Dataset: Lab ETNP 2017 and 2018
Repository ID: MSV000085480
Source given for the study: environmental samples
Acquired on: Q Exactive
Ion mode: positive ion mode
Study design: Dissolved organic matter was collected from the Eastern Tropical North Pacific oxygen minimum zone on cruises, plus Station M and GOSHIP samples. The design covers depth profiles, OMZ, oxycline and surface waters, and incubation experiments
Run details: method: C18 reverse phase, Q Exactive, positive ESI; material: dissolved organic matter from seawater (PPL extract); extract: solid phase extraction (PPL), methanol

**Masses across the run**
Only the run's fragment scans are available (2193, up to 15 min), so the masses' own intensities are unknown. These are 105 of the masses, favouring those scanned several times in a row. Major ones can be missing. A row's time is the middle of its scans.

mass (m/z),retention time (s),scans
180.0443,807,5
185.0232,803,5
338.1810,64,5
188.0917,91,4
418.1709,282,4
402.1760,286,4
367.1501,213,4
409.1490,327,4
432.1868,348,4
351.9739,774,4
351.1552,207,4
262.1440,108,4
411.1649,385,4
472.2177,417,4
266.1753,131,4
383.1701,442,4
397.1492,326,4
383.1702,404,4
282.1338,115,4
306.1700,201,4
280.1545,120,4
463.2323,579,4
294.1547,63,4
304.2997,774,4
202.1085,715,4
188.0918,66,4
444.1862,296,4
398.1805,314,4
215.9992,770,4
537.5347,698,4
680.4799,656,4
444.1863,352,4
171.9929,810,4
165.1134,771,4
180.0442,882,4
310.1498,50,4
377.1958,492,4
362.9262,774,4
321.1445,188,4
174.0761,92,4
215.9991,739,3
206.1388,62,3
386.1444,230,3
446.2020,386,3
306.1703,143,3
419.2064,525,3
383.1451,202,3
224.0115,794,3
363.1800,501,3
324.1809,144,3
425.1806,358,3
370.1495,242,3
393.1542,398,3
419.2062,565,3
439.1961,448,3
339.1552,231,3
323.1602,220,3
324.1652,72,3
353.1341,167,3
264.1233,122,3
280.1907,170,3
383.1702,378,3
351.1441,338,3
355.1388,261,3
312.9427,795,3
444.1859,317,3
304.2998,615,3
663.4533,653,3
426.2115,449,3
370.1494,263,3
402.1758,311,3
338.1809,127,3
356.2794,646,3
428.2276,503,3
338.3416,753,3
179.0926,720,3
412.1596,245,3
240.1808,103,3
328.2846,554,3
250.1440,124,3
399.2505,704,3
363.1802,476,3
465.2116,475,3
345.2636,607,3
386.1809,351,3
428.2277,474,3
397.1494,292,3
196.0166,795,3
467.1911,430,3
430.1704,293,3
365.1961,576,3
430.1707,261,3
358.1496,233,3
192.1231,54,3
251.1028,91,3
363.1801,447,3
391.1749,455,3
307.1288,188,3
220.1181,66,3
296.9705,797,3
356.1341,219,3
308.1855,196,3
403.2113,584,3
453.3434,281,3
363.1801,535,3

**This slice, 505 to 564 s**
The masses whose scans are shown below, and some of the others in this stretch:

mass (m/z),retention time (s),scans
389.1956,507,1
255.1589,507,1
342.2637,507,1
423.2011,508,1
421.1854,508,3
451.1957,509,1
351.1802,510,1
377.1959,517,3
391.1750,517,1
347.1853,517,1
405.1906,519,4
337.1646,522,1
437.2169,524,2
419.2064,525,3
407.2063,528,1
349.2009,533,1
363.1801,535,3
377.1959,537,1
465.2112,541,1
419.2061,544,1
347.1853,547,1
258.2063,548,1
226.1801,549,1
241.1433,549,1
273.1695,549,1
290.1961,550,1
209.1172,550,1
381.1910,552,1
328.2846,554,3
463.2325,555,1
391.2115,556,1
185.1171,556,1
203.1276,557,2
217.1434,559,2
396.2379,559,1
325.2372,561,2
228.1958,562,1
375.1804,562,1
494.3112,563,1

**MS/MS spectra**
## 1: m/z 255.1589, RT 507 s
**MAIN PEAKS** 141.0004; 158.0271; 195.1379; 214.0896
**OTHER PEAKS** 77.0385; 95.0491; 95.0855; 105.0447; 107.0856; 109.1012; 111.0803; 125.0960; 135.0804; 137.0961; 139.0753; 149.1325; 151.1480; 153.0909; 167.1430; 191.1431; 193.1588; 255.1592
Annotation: C14H23O4+; most likely C14H22O4 as [M+H]+. No structure assigned. Estimated probability 0.88.
Peaks: 95.0491 C6H7O+; 95.0855 C7H11+; 109.1012 C8H13+; 125.0960 C8H13O+; 135.0804 C9H11O+; 137.0961 C9H13O+; 139.0753 C8H11O2+; 149.1325 C11H17+; 151.1480 C11H19+; 167.1430 C11H19O+ loss of C3H4O3; 195.1379 C12H19O2+ loss of C2H4O2; 255.1592 C14H23O4+ (precursor)

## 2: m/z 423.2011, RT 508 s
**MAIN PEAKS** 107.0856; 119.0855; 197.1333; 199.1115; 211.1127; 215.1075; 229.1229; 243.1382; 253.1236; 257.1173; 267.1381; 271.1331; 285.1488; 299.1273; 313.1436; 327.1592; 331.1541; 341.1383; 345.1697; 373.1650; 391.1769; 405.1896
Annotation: C22H31O8+; most likely C22H30O8 as [M+H]+. No structure assigned. Estimated probability 0.89.
Peaks: 107.0856 C8H11+; 119.0855 C9H11+; 197.1333 C15H17+; 199.1115 C14H15O+; 211.1127 C15H15O+; 215.1075 C14H15O2+; 229.1229 C15H17O2+; 243.1382 C16H19O2+; 257.1173 C16H17O3+; 271.1331 C17H19O3+; 285.1488 C18H21O3+; 313.1436 C19H21O4+; 327.1592 C20H23O4+; 331.1541 C19H23O5+ loss of C3H8O3; 341.1383 C20H21O5+; 345.1697 C20H25O5+ loss of C2H6O3; 373.1650 C21H25O6+; 405.1896 C22H29O7+ loss of H2O

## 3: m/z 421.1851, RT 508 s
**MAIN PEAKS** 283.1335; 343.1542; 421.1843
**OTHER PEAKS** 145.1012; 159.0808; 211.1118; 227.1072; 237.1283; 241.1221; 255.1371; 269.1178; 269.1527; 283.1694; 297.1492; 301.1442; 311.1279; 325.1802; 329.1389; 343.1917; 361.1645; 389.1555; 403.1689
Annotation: C22H29O8+; most likely C22H28O8 as [M+H]+. No structure assigned. Estimated probability 0.86.
Peaks: 145.1012 C11H13+; 159.0808 C11H11O+; 211.1118 C15H15O+; 227.1072 C15H15O2+; 237.1283 C17H17O+; 241.1221 C16H17O2+; 255.1371 C17H19O2+; 269.1178 C17H17O3+; 269.1527 C18H21O2+; 283.1335 C18H19O3+; 283.1694 C19H23O2+; 297.1492 C19H21O3+; 301.1442 C18H21O4+; 311.1279 C19H19O4+; 325.1802 C21H25O3+ loss of CH4O5; 329.1389 C19H21O5+ loss of C3H8O3; 343.1542 C20H23O5+ loss of C2H6O3; 361.1645 C20H25O6+ loss of C2H4O2; 421.1843 C22H29O8+ (precursor)

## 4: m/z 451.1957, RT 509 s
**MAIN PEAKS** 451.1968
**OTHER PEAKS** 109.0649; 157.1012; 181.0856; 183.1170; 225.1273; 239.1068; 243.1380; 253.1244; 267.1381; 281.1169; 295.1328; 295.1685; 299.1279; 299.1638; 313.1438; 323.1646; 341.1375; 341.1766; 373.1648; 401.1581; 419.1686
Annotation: C23H31O9+; most likely C23H30O9 as [M+H]+. No structure assigned. Estimated probability 0.76.
Peaks: 109.0649 C7H9O+; 157.1012 C12H13+; 181.0856 C10H13O3+; 183.1170 C14H15+; 225.1273 C16H17O+; 239.1068 C16H15O2+; 243.1380 C16H19O2+; 267.1381 C18H19O2+; 295.1685 C20H23O2+; 299.1279 C18H19O4+; 299.1638 C19H23O3+; 313.1438 C19H21O4+; 323.1646 C21H23O3+; 341.1375 C20H21O5+; 373.1648 C21H25O6+ loss of C2H6O3; 451.1968 C23H31O9+ (precursor)

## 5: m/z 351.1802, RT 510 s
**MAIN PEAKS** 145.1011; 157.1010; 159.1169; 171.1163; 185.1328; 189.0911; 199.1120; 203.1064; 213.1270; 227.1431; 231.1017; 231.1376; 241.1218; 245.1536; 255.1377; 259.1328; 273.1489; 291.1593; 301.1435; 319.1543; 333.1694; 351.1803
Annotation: The ion is C19H27O6+. Estimated probability 1.00.
Peaks: 145.1011 C11H13+; 157.1010 C12H13+; 159.1169 C12H15+; 171.1163 C13H15+; 185.1328 C14H17+; 189.0911 C12H13O2+; 199.1120 C14H15O+; 203.1064 C13H15O2+; 213.1270 C15H17O+; 227.1431 C16H19O+; 231.1017 C14H15O3+; 231.1376 C15H19O2+; 241.1218 C16H17O2+; 245.1536 C16H21O2+; 255.1377 C17H19O2+; 259.1328 C16H19O3+ loss of C3H8O3; 273.1489 C17H21O3+ loss of C2H6O3; 291.1593 C17H23O4+ loss of C2H4O2; 301.1435 C18H21O4+; 319.1543 C18H23O5+ loss of CH4O; 333.1694 C19H25O5+ loss of H2O; 351.1803 C19H27O6+ (precursor)

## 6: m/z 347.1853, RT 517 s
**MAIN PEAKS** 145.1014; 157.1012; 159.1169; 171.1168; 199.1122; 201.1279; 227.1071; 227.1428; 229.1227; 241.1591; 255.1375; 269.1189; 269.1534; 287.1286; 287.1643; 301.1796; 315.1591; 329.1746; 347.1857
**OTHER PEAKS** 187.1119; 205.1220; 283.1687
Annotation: The ion is C20H27O5+. Estimated probability 1.00.
Peaks: 145.1014 C11H13+; 157.1012 C12H13+; 159.1169 C12H15+; 171.1168 C13H15+; 187.1119 C13H15O+; 199.1122 C14H15O+; 201.1279 C14H17O+; 205.1220 C13H17O2+; 227.1071 C15H15O2+; 227.1428 C16H19O+; 229.1227 C15H17O2+; 241.1591 C17H21O+; 255.1375 C17H19O2+ loss of C3H8O3; 269.1534 C18H21O2+ loss of C2H6O3; 283.1687 C19H23O2+ loss of CH2O2 + H2O; 287.1286 C17H19O4+ loss of C3H8O; 287.1643 C18H23O3+ loss of C2H4O2; 301.1796 C19H25O3+ loss of CH2O2; 315.1591 C19H23O4+ loss of CH4O; 329.1746 C20H25O4+ loss of H2O; 347.1857 C20H27O5+ (precursor)

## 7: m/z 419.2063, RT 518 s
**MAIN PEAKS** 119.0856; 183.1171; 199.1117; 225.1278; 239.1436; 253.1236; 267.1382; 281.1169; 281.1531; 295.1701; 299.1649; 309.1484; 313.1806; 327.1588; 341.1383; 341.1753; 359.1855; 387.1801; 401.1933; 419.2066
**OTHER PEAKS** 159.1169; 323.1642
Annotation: The ion is C23H31O7+. Estimated probability 1.00. Class: Prenol lipids.
Peaks: 119.0856 C9H11+; 159.1169 C12H15+; 183.1171 C14H15+; 199.1117 C14H15O+; 225.1278 C16H17O+; 239.1436 C17H19O+; 267.1382 C18H19O2+; 281.1531 C19H21O2+; 295.1701 C20H23O2+; 299.1649 C19H23O3+; 309.1484 C20H21O3+; 313.1806 C20H25O3+; 323.1642 C21H23O3+; 327.1588 C20H23O4+ loss of C3H8O3; 341.1383 C20H21O5+; 341.1753 C21H25O4+ loss of C2H6O3; 359.1855 C21H27O5+ loss of C2H4O2; 387.1801 C22H27O6+ loss of CH4O; 419.2066 C23H31O7+ (precursor)
Ranked candidates for C23H30O7 [M+H]+: Picrasin B acetate, COC1=C(C)C2CC(=O)OC3CC4C(C)CC(OC(C)=O)C(=O)C4(C)C(C1=O)C32C (8%); COC1=CC(C)C2CC3OC(=O)CC4C(C)C(=O)C(OC(C)=O)C(C2(C)C1=O)C34C (4%); not listed (88%)

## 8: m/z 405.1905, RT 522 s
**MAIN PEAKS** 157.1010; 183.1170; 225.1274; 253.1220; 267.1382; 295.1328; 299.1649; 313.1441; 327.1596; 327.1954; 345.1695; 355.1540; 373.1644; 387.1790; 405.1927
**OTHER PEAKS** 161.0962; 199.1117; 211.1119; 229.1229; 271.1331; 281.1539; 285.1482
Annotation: The ion is C22H29O7+. Estimated probability 1.00.
Peaks: 157.1010 C12H13+; 161.0962 C11H13O+; 183.1170 C14H15+; 199.1117 C14H15O+; 211.1119 C15H15O+; 225.1274 C16H17O+; 229.1229 C15H17O2+; 253.1220 C17H17O2+; 267.1382 C18H19O2+; 271.1331 C17H19O3+; 281.1539 C19H21O2+; 285.1482 C18H21O3+; 295.1328 C19H19O3+; 299.1649 C19H23O3+; 313.1441 C19H21O4+ loss of C3H8O3; 327.1596 C20H23O4+ loss of C2H6O3; 327.1954 C21H27O3+ loss of CH2O4; 345.1695 C20H25O5+ loss of C2H4O2; 355.1540 C21H23O5+; 373.1644 C21H25O6+ loss of CH4O; 405.1927 C22H29O7+ (precursor)

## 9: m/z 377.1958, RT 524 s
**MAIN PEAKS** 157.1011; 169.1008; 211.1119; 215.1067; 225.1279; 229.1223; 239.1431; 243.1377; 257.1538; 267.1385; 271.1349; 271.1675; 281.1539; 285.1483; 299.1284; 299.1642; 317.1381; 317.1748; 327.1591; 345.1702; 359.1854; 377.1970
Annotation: The ion is C21H29O6+. Estimated probability 1.00.
Peaks: 157.1011 C12H13+; 169.1008 C13H13+; 211.1119 C15H15O+; 215.1067 C14H15O2+; 225.1279 C16H17O+; 229.1223 C15H17O2+; 239.1431 C17H19O+; 243.1377 C16H19O2+; 257.1538 C17H21O2+; 267.1385 C18H19O2+; 281.1539 C19H21O2+; 285.1483 C18H21O3+ loss of C3H8O3; 299.1284 C18H19O4+; 299.1642 C19H23O3+ loss of C2H6O3; 317.1381 C18H21O5+ loss of C3H8O; 317.1748 C19H25O4+ loss of C2H4O2; 327.1591 C20H23O4+; 345.1702 C20H25O5+ loss of CH4O; 359.1854 C21H27O5+ loss of H2O; 377.1970 C21H29O6+ (precursor)

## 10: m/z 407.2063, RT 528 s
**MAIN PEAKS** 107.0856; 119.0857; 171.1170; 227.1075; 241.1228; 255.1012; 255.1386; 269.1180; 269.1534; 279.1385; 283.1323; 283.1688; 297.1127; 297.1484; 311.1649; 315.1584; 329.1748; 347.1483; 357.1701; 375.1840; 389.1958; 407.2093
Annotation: C22H31O7+; most likely C22H30O7 as [M+H]+. No structure assigned. Estimated probability 0.89.
Peaks: 107.0856 C8H11+; 119.0857 C9H11+; 171.1170 C13H15+; 227.1075 C15H15O2+; 241.1228 C16H17O2+; 255.1386 C17H19O2+; 269.1534 C18H21O2+; 279.1385 C19H19O2+; 283.1688 C19H23O2+; 297.1484 C19H21O3+; 311.1649 C20H23O3+; 315.1584 C19H23O4+ loss of C3H8O3; 329.1748 C20H25O4+ loss of C2H6O3; 347.1483 C19H23O6+ loss of C3H8O; 357.1701 C21H25O5+; 389.1958 C22H29O6+ loss of H2O; 407.2093 C22H31O7+ (precursor)

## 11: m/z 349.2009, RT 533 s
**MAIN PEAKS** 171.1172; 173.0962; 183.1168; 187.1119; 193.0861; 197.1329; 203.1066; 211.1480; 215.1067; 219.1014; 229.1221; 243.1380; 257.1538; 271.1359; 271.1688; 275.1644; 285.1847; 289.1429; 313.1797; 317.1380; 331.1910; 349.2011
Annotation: The ion is C20H29O5+. Estimated probability 1.00.
Peaks: 171.1172 C13H15+; 173.0962 C12H13O+; 183.1168 C14H15+; 187.1119 C13H15O+; 193.0861 C11H13O3+; 197.1329 C15H17+; 203.1066 C13H15O2+; 211.1480 C16H19+; 215.1067 C14H15O2+; 219.1014 C13H15O3+; 229.1221 C15H17O2+; 243.1380 C16H19O2+; 257.1538 C17H21O2+ loss of C3H8O3; 271.1688 C18H23O2+ loss of C2H6O3; 275.1644 C17H23O3+ loss of C3H6O2; 285.1847 C19H25O2+ loss of CH2O2 + H2O; 289.1429 C17H21O4+ loss of C3H8O; 313.1797 C20H25O3+ loss of 2 H2O; 331.1910 C20H27O4+ loss of H2O; 349.2011 C20H29O5+ (precursor)

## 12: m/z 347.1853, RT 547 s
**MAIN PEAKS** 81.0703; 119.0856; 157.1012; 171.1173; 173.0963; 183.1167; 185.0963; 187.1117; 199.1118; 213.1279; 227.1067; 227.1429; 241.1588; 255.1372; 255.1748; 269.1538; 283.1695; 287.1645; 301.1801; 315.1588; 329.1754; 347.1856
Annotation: The ion is C20H27O5+. Estimated probability 1.00.
Peaks: 81.0703 C6H9+; 119.0856 C9H11+; 157.1012 C12H13+; 171.1173 C13H15+; 173.0963 C12H13O+; 183.1167 C14H15+; 185.0963 C13H13O+; 187.1117 C13H15O+; 199.1118 C14H15O+; 213.1279 C15H17O+; 227.1067 C15H15O2+; 227.1429 C16H19O+; 241.1588 C17H21O+; 255.1372 C17H19O2+ loss of C3H8O3; 255.1748 C18H23O+ loss of C2H4O4; 269.1538 C18H21O2+ loss of C2H6O3; 283.1695 C19H23O2+ loss of CH2O2 + H2O; 287.1645 C18H23O3+ loss of C2H4O2; 301.1801 C19H25O3+ loss of CH2O2; 315.1588 C19H23O4+ loss of CH4O; 329.1754 C20H25O4+ loss of H2O; 347.1856 C20H27O5+ (precursor)

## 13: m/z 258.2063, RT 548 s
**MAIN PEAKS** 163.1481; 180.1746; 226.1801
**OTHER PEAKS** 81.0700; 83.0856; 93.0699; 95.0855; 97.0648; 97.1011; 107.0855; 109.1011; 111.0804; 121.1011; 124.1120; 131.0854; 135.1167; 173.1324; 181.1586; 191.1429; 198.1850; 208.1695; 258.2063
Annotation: The ion is C14H28NO3+. Estimated probability 1.00. Class: Fatty Acyls.
Peaks: 81.0700 C6H9+; 83.0856 C6H11+; 95.0855 C7H11+; 97.1011 C7H13+; 107.0855 C8H11+; 121.1011 C9H13+; 163.1481 C12H19+; 173.1324 C13H17+; 180.1746 C12H22N+ loss of C2H6O3; 181.1586 C12H21O+ loss of C2H7NO2; 198.1850 C12H24NO+ loss of C2H4O2; 208.1695 C13H22NO+; 226.1801 C13H24NO2+ loss of CH4O; 258.2063 C14H28NO3+ (precursor)

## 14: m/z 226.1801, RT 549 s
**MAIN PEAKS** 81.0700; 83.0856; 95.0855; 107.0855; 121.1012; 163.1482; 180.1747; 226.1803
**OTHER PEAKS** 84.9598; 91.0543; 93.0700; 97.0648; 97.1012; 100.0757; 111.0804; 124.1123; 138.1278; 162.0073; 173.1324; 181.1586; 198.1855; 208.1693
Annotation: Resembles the [M+H-H2O]+ spectrum of Brassylic acid (O=C(O)CCCCCCCCCCCC(=O)O, m/z 227.1642); the precursor differs by +HN -O. 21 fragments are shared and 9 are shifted. Ion formula C13H24NO2+. Likely change: O replaced by NH (such as acid to amide). The scaffold is a hypothesis.
Peaks: 81.0700 C6H9+; 83.0856 C6H11+; 91.0543 C7H7+; 93.0700 C7H9+; 95.0855 C7H11+; 97.0648 C6H9O+; 97.1012 C7H13+; 100.0757 C5H10NO+; 107.0855 C8H11+; 111.0804 C7H11O+; 121.1012 C9H13+; 124.1123 C8H14N+; 138.1278 C9H16N+ loss of C4H8O2; 163.1482 C12H19+ loss of CH5NO2; 173.1324 C13H17+ loss of 2 H2O + NH3; 180.1747 C12H22N+ loss of CH2O2; 181.1586 C12H21O+ loss of CH3NO; 208.1693 C13H22NO+ loss of H2O; 226.1803 C13H24NO2+ (precursor)

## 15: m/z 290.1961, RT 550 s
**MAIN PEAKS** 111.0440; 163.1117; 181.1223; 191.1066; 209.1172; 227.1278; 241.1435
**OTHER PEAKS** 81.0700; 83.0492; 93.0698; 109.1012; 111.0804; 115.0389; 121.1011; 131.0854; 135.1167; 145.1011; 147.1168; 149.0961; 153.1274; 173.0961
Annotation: Level 3: related to the [M+NH4]+ ion of 4-Oxododecanedioic acid, O=C(O)CCCCCCCC(=O)CCC(=O)O, with +C2H4 (+28.0313 Da). (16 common, 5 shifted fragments) So [M+NH4]+ of C14H24O5. Treat the relationship as a lead only.
Peaks: 83.0492 C5H7O+; 93.0698 C7H9+; 109.1012 C8H13+; 111.0440 C6H7O2+; 111.0804 C7H11O+; 121.1011 C9H13+; 135.1167 C10H15+; 145.1011 C11H13+; 147.1168 C11H15+; 149.0961 C10H13O+; 153.1274 C10H17O+; 163.1117 C11H15O+; 173.0961 C12H13O+; 181.1223 C11H17O2+; 191.1066 C12H15O2+; 209.1172 C12H17O3+; 227.1278 C12H19O4+

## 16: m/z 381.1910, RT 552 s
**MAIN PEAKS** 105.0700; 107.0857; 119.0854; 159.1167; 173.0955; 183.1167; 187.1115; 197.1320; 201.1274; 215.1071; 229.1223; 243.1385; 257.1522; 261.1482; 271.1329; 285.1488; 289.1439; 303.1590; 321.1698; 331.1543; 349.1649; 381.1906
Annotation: C20H29O7+; most likely C20H28O7 as [M+H]+. No structure assigned. Estimated probability 0.91.
Peaks: 105.0700 C8H9+; 107.0857 C8H11+; 119.0854 C9H11+; 159.1167 C12H15+; 173.0955 C12H13O+; 183.1167 C14H15+; 187.1115 C13H15O+; 197.1320 C15H17+; 201.1274 C14H17O+; 215.1071 C14H15O2+; 229.1223 C15H17O2+; 243.1385 C16H19O2+; 261.1482 C16H21O3+; 271.1329 C17H19O3+; 285.1488 C18H21O3+; 289.1439 C17H21O4+ loss of C3H8O3; 303.1590 C18H23O4+ loss of C2H6O3; 321.1698 C18H25O5+ loss of C2H4O2; 331.1543 C19H23O5+; 349.1649 C19H25O6+ loss of CH4O; 381.1906 C20H29O7+ (precursor)

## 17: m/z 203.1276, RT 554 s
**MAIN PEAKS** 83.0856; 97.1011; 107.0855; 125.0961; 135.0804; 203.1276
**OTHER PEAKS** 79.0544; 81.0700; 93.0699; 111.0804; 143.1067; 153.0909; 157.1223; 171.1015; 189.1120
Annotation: The ion is C10H19O4+. Possibly formed in the source. Estimated probability 1.00.
Peaks: 79.0544 C6H7+; 81.0700 C6H9+; 83.0856 C6H11+; 93.0699 C7H9+; 97.1011 C7H13+; 107.0855 C8H11+; 125.0961 C8H13O+ loss of C2H6O3; 135.0804 C9H11O+; 153.0909 C9H13O2+; 157.1223 C9H17O2+ loss of CH2O2; 171.1015 C9H15O3+ loss of CH4O; 203.1276 C10H19O4+ (precursor)

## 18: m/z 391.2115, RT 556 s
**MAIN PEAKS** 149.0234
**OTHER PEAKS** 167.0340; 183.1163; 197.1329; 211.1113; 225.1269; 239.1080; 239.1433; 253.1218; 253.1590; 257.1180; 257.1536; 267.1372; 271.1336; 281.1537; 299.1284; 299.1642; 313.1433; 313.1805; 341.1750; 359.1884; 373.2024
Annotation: The ion is C22H31O6+. Estimated probability 1.00.
Peaks: 149.0234 C8H5O3+; 167.0340 C8H7O4+; 211.1113 C15H15O+; 257.1536 C17H21O2+; 271.1336 C17H19O3+; 281.1537 C19H21O2+; 299.1642 C19H23O3+ loss of C3H8O3; 313.1805 C20H25O3+ loss of C2H6O3; 341.1750 C21H25O4+

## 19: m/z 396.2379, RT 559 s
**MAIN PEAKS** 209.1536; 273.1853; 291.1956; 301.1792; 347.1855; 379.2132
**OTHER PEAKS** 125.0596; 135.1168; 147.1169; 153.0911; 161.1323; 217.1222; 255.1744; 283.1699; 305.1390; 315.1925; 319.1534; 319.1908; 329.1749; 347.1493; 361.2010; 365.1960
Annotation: C21H34NO6+; most likely C21H30O6 as [M+NH4]+. No structure assigned. Estimated probability 0.99.
Peaks: 125.0596 C7H9O2+; 135.1168 C10H15+; 147.1169 C11H15+; 153.0911 C9H13O2+; 161.1323 C12H17+; 209.1536 C13H21O2+; 217.1222 C14H17O2+; 255.1744 C18H23O+; 273.1853 C18H25O2+; 283.1699 C19H23O2+; 291.1956 C18H27O3+; 301.1792 C19H25O3+; 319.1534 C18H23O5+; 319.1908 C19H27O4+ loss of C2H7NO2; 329.1749 C20H25O4+; 347.1855 C20H27O5+; 361.2010 C21H29O5+ loss of H2O + NH3; 365.1960 C20H29O6+ loss of CH5N

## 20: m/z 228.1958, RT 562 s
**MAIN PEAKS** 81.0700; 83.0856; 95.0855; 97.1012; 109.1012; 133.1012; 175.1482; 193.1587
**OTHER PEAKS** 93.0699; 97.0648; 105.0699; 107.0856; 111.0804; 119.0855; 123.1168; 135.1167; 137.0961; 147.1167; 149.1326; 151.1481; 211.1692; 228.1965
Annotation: The ion is C13H26NO2+. Estimated probability 1.00.
Peaks: 81.0700 C6H9+; 83.0856 C6H11+; 93.0699 C7H9+; 95.0855 C7H11+; 97.0648 C6H9O+; 97.1012 C7H13+; 105.0699 C8H9+; 107.0856 C8H11+; 109.1012 C8H13+; 111.0804 C7H11O+; 119.0855 C9H11+; 123.1168 C9H15+; 133.1012 C10H13+; 135.1167 C10H15+; 147.1167 C11H15+; 149.1326 C11H17+; 151.1481 C11H19+ loss of C2H7NO2; 175.1482 C13H19+ loss of 2 H2O + NH3; 193.1587 C13H21O+ loss of H2O + NH3; 211.1692 C13H23O2+ loss of NH3; 228.1965 C13H26NO2+ (precursor)

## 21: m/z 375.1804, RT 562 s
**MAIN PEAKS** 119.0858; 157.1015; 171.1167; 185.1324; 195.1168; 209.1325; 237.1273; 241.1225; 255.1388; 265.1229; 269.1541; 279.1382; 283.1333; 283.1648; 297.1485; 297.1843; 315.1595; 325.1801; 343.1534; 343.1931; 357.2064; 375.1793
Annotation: The ion is C21H27O6+. Estimated probability 1.00.
Peaks: 119.0858 C9H11+; 157.1015 C12H13+; 171.1167 C13H15+; 185.1324 C14H17+; 195.1168 C15H15+; 209.1325 C16H17+; 237.1273 C17H17O+; 241.1225 C16H17O2+; 255.1388 C17H19O2+; 265.1229 C18H17O2+; 269.1541 C18H21O2+; 279.1382 C19H19O2+; 283.1333 C18H19O3+ loss of C3H8O3; 297.1485 C19H21O3+ loss of C2H6O3; 297.1843 C20H25O2+ loss of CH2O4; 315.1595 C19H23O4+ loss of C2H4O2; 343.1534 C20H23O5+ loss of CH4O; 375.1793 C21H27O6+ (precursor)

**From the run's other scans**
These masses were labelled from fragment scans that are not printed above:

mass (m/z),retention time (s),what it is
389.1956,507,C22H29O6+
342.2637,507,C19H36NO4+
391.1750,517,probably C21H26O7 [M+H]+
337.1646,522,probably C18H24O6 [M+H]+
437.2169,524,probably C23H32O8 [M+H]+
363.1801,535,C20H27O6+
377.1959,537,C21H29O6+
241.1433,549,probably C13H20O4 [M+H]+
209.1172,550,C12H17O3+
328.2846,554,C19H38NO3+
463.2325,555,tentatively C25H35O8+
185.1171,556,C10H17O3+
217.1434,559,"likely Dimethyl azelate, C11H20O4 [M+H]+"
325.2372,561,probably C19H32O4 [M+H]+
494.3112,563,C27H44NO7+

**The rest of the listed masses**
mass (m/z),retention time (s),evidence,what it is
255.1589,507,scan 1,probably C14H22O4 [M+H]+
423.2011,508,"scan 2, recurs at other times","probably C22H30O8 [M+H]+ (perhaps background, or a peak's tail)"
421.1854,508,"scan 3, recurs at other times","probably C22H28O8 [M+H]+ (perhaps background, or a peak's tail)"
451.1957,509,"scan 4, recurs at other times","probably C23H30O9 [M+H]+ (perhaps background, or a peak's tail)"
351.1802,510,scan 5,C19H27O6+
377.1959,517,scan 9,C21H29O6+
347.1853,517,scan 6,C20H27O5+
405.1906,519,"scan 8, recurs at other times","C22H29O7+ (perhaps background, or a peak's tail)"
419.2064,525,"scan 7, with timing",probably [M+H-H2O]+ of the molecule that gives 437.2169 (C23H32O8)
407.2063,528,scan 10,probably C22H30O7 [M+H]+
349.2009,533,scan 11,C20H29O5+
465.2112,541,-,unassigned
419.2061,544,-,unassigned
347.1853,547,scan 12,C20H27O5+
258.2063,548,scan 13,C14H28NO3+
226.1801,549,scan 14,C13H24NO2+
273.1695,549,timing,probably [M+H]+ of the molecule that gives 290.1961 (C14H24O5)
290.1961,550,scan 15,probably C14H24O5 [M+NH4]+
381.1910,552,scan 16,probably C20H28O7 [M+H]+
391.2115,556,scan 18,C22H31O6+
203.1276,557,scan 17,C10H19O4+
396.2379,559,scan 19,probably C21H30O6 [M+NH4]+
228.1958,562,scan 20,C13H26NO2+
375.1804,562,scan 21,C21H27O6+

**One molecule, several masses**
- At 524 s, 2 masses probably come from one molecule, C23H32O8: 437.2169 [M+H]+ and 419.2064 [M+H-H2O]+.
- At 550 s, 2 masses probably come from one molecule, C14H24O5: 290.1961 [M+NH4]+ and 273.1695 [M+H]+.